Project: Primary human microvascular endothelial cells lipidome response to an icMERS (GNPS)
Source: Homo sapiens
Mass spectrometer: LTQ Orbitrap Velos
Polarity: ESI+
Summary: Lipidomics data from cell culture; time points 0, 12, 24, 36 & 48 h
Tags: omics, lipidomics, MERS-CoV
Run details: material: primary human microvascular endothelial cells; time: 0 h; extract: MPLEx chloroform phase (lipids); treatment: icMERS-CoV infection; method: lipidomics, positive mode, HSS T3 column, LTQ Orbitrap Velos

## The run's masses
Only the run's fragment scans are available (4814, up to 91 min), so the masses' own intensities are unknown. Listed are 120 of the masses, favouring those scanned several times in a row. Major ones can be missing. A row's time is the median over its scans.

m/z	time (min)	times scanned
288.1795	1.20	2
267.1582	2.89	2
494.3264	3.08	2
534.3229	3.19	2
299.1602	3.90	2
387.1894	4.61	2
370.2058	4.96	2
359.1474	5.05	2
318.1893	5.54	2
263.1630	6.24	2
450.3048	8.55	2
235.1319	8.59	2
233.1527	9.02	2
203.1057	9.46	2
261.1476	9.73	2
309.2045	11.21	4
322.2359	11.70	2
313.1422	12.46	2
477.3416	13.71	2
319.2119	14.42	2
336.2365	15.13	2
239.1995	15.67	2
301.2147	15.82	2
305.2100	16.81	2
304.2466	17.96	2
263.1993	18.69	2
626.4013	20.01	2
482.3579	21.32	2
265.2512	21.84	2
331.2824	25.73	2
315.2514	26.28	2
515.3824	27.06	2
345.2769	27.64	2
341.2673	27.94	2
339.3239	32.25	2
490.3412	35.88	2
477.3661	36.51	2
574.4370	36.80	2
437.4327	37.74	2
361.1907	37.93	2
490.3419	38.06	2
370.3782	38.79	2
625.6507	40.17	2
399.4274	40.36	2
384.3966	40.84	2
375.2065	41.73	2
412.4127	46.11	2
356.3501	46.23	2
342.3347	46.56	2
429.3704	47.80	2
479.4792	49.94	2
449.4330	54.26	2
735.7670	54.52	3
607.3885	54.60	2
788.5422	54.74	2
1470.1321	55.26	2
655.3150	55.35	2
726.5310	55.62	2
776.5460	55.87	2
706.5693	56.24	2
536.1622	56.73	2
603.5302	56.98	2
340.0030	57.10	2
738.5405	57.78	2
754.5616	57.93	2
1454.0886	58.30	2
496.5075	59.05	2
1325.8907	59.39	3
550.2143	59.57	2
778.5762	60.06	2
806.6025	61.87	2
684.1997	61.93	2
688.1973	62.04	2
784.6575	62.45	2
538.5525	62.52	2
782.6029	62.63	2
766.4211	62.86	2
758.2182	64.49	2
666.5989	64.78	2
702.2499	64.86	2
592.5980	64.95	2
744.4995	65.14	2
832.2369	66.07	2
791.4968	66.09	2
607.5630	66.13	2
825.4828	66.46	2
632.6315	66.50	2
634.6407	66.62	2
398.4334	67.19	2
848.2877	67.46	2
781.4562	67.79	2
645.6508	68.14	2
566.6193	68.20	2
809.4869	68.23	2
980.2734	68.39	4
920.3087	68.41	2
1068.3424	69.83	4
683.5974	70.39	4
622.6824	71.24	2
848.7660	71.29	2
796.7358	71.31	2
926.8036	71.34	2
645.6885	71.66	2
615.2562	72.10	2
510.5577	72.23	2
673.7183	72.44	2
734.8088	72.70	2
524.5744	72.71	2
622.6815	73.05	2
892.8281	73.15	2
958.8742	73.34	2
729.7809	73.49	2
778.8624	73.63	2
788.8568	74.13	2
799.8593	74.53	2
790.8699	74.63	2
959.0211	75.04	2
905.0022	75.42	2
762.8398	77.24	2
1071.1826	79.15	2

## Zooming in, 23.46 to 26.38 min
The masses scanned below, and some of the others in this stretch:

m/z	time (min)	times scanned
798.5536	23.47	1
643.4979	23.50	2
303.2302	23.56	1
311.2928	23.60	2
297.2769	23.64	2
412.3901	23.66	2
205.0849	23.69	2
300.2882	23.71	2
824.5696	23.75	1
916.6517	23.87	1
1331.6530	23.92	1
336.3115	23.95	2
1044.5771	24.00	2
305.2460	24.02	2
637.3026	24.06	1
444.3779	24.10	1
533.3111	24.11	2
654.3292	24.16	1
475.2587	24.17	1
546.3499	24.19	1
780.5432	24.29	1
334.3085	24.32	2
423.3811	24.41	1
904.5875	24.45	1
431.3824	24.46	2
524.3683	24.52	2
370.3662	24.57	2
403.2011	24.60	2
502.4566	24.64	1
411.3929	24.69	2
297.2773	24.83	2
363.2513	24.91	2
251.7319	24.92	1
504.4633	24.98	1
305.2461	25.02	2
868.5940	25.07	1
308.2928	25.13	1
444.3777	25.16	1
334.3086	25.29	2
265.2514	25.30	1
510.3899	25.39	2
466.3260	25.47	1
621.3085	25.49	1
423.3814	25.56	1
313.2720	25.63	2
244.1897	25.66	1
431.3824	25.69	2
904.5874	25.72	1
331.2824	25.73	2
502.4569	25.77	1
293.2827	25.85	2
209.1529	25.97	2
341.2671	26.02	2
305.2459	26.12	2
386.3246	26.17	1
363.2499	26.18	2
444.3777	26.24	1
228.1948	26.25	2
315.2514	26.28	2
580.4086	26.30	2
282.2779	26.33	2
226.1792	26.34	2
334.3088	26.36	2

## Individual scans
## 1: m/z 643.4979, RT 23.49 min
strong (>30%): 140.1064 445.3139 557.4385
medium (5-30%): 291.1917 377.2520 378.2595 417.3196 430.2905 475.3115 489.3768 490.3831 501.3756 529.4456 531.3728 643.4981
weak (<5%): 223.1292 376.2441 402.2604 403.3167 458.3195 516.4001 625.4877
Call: Low-mass fragments fit 140.1064 C8H14NO+. Tentative formulas, best first: C34H67N4O7+, score 0.29.

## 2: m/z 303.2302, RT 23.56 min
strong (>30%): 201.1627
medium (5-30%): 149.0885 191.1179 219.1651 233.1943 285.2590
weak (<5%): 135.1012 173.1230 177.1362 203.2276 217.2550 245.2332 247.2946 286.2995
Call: Ion formula probably C20H31O2+.

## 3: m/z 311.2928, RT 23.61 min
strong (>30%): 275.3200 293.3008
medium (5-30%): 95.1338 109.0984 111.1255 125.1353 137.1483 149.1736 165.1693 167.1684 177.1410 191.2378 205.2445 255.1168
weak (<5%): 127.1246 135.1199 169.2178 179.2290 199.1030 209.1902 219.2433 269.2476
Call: Ion formula probably C20H39O2+. Some main peaks are unassigned, so the spectrum may be mixed.

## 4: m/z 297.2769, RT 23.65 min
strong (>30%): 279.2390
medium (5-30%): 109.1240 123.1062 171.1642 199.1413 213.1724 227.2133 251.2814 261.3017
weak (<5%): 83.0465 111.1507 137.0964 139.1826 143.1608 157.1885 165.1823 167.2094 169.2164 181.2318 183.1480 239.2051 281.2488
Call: The ion is C19H37O2+. This scan alone may not settle the call. Some main peaks are unassigned, so the spectrum may be mixed.

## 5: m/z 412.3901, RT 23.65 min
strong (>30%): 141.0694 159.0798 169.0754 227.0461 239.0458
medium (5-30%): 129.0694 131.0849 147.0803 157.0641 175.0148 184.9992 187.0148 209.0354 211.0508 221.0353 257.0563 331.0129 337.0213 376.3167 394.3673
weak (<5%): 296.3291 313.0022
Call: Low-mass fragments fit 141.0694 C11H9+, 131.0849 C10H11+, 129.0694 C10H9+.

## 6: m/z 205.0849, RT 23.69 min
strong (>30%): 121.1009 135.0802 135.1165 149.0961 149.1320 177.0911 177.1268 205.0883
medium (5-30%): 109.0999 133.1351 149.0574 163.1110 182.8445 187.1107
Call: Losses from the precursor: CO to 177.0911. Ion formula probably C12H13O3+.

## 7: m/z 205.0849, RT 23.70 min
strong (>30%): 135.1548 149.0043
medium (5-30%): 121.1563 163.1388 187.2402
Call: Ion formula probably C12H13O3+. Some main peaks are unassigned, so the spectrum may be mixed.

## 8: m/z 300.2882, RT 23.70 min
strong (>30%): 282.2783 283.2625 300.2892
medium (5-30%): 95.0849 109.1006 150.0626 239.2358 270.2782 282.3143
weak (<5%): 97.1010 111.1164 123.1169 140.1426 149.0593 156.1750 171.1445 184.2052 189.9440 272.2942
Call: Losses from the precursor: NH3 to 283.2625, H2O to 282.2783, CH2O to 270.2782. [M+H]+ of C18H37NO2; a weak lead is Palmitoylethanolamide, CCCCCCCCCCCCCCCC(=O)NCCO or something close to it. Likely class: Organonitrogen compounds.

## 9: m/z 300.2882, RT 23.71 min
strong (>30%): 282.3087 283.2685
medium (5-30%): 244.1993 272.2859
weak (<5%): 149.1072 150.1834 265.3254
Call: Ion formula probably C18H38NO2+. Some main peaks are unassigned, so the spectrum may be mixed.

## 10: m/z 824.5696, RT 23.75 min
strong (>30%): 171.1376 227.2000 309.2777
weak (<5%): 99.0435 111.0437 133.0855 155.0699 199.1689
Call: Assigned ions: 309.2777 C20H37O2+, 227.2000 C14H27O2+, 171.1376 C10H19O2+. Ion formula probably C42H82NO14+.
Candidates for C42H78O14 [M+NH4]+, with the chance of each:
- CCCCCCCCC=CCCCCCCCC(=O)OCCOCCOCCOCCOCCOCCOCCOCCOCCOC(=O)CCCCC(=O)O (in silico): 16%
- not listed: 84%

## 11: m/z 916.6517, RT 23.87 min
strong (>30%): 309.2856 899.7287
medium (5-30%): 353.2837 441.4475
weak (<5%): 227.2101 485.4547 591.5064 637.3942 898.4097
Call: Ion formula probably C46H94NO16+. This scan alone may not settle the call. Some main peaks are unassigned, so the spectrum may be mixed.

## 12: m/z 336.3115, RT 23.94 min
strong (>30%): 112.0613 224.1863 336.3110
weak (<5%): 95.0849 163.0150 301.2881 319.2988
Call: Tentatively CC(C)(C)CC(C)(C)Nc1ncnc(NC(C)(C)CC(C)(C)C)n1 (C19H37N5, [M+H]+).
Candidates for C19H37N5 [M+H]+, with the chance of each:
- CC(C)(C)CC(C)(C)Nc1ncnc(NC(C)(C)CC(C)(C)C)n1: 53%
- 2-N,4-N-bis(2-ethylhexyl)-1,3,5-triazine-2,4-diamine, CCCCC(CC)CNc1ncnc(NCC(CC)CCCC)n1: 6%
- CCC(C)(C)C(C)(C)Nc1ncnc(NC(C)(C)C(C)(C)CC)n1: 4%
- not listed: 37%

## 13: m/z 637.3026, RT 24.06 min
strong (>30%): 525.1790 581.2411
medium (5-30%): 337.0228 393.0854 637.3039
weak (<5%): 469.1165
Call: Losses from the precursor: C4H8 to 581.2411. Ion formula probably C33H51O8P2+. This ion alone may not settle the call.

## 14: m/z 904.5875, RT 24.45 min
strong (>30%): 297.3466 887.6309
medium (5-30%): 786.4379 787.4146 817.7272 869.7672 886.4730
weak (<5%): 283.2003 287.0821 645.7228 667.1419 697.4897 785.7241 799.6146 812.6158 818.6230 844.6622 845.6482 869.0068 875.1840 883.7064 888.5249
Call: Ion formula probably C47H87NO13P+. Some main peaks are unassigned, so the spectrum may be mixed.

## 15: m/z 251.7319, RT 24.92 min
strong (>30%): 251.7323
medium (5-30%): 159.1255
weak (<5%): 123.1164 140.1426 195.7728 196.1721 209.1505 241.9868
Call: No confident match or formula.

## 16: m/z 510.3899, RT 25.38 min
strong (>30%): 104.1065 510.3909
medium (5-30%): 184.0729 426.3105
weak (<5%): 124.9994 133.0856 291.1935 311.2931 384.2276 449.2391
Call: Tentatively the lipid LPC O-18:0 (C26H56NO6P, [M+H]+).

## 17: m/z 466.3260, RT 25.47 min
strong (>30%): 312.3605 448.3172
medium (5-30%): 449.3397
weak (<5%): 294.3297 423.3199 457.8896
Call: Ion formula probably C23H49NO6P+.

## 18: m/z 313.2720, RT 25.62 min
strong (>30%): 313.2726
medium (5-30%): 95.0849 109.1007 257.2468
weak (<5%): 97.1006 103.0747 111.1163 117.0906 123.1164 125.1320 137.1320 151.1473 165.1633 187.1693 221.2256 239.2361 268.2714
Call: The ion is C19H37O3+. Likely class: Glycerolipids.

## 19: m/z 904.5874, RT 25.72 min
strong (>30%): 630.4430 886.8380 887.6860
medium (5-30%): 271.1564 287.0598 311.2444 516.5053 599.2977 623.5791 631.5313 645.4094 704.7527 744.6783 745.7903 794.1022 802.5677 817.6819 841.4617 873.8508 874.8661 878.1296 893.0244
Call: Ion formula probably C47H87NO13P+. Some main peaks are unassigned, so the spectrum may be mixed.

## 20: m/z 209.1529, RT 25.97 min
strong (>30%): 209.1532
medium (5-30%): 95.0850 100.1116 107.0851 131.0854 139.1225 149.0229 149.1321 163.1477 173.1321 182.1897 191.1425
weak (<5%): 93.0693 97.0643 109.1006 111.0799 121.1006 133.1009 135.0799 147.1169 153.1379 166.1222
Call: Losses from the precursor: H2O to 191.1425, 2 H2O to 173.1321, CH2O2 to 163.1477, C2H4O2 to 149.1321. Peaks explained: 191.1425 C13H19O+, 173.1321 C13H17+. Likely formula C13H20O2 ([M+H]+, ion C13H21O2+).

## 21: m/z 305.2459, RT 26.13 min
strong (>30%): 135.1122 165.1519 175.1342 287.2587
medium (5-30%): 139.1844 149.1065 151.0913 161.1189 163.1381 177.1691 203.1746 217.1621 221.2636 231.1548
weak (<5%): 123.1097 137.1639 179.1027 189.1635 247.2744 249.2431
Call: Ion formula probably C20H33O2+. This scan alone may not settle the call. Some main peaks are unassigned, so the spectrum may be mixed.

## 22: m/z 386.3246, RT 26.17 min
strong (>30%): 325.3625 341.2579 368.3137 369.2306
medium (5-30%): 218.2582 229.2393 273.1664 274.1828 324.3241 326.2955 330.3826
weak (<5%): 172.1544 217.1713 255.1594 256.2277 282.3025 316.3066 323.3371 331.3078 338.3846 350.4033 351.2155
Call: Losses from the precursor: H2O to 368.3137. Ion formula probably C22H44NO4+.

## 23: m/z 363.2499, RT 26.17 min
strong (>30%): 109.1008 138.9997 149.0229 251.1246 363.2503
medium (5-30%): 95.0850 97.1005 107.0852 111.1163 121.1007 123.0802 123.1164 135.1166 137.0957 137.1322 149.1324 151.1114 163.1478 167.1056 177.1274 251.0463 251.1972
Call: Ion formula probably C20H36NaO4+. The call may need more than this one scan.

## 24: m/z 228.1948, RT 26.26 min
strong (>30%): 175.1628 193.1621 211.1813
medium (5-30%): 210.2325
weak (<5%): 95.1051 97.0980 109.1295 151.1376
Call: The ion is C13H26NO2+. This scan alone may not settle the call. Some main peaks are unassigned, so the spectrum may be mixed.

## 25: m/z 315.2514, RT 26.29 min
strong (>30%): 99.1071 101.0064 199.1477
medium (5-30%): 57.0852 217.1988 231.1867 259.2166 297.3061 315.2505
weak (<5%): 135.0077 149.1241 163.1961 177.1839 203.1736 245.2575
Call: The ion is C18H35O4+. This scan alone may not settle the call. Some main peaks are unassigned, so the spectrum may be mixed.

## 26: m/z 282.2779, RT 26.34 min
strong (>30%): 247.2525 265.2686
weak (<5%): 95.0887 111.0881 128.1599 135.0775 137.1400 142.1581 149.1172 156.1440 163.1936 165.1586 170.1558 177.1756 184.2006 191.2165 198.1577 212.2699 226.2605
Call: The ion is C18H36NO+. This scan alone may not settle the call. Some main peaks are unassigned, so the spectrum may be mixed.

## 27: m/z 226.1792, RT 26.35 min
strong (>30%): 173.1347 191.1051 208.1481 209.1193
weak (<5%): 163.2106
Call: The ion is C13H24NO2+. This scan alone may not settle the call. Some main peaks are unassigned, so the spectrum may be mixed.

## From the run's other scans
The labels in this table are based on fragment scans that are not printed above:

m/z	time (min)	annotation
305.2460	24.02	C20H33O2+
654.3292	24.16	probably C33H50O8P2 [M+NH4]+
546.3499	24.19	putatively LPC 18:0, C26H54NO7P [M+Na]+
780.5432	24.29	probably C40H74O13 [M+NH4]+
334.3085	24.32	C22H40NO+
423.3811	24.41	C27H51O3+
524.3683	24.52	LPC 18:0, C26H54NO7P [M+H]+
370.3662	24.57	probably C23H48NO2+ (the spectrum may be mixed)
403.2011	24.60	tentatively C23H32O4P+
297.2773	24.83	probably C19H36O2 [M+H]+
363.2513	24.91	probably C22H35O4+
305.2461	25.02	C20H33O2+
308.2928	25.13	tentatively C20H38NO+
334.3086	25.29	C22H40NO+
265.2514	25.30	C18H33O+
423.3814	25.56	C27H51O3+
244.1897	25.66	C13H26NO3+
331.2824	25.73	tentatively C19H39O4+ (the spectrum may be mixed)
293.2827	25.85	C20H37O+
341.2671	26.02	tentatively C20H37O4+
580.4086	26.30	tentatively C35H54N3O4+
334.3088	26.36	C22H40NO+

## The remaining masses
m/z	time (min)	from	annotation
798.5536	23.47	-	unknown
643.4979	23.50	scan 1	unknown
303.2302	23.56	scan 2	tentatively C20H31O2+
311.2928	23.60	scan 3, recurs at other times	tentatively C20H39O2+ (the spectrum may be mixed) (perhaps background, or a peak's tail)
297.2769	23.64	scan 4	probably C19H37O2+ (the spectrum may be mixed)
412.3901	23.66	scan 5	unknown
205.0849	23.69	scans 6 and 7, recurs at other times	tentatively C12H13O3+ (perhaps background, or a peak's tail)
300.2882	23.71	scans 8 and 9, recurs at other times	tentatively Palmitoylethanolamide or an isomer, C18H37NO2 [M+H]+ (perhaps background, or a peak's tail)
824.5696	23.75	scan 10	tentatively C42H82NO14+
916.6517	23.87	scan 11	tentatively C46H94NO16+ (the spectrum may be mixed)
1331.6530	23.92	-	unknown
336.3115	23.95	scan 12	tentatively CC(C)(C)CC(C)(C)Nc1ncnc(NC(C)(C)CC(C)(C)C)n1, C19H37N5 [M+H]+, usually a lab contaminant
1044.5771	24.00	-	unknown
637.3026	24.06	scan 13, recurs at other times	tentatively C33H51O8P2+ (perhaps background, or a peak's tail)
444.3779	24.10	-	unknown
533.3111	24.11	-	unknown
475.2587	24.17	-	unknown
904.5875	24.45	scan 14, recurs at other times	tentatively C47H87NO13P+ (the spectrum may be mixed) (perhaps background, or a peak's tail)
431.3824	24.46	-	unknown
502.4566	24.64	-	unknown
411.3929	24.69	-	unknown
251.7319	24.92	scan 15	unknown
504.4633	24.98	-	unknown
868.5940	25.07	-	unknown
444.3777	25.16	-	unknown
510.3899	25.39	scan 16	tentatively LPC O-18:0, C26H56NO6P [M+H]+
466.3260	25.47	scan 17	tentatively C23H49NO6P+
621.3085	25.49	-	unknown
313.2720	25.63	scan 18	C19H37O3+
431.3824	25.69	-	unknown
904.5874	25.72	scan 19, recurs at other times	tentatively C47H87NO13P+ (the spectrum may be mixed) (perhaps background, or a peak's tail)
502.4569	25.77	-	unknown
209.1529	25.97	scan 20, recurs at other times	probably C13H20O2 [M+H]+ (perhaps background, or a peak's tail)
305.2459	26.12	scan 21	tentatively C20H33O2+ (the spectrum may be mixed)
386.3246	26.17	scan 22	tentatively C22H44NO4+
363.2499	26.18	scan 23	tentatively C20H36NaO4+
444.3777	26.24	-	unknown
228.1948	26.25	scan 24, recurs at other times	probably C13H26NO2+ (the spectrum may be mixed) (perhaps background, or a peak's tail)
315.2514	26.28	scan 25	probably C18H35O4+ (the spectrum may be mixed)
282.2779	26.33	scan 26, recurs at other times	probably C18H36NO+ (the spectrum may be mixed) (perhaps background, or a peak's tail)
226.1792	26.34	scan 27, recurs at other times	probably C13H24NO2+ (the spectrum may be mixed) (perhaps background, or a peak's tail)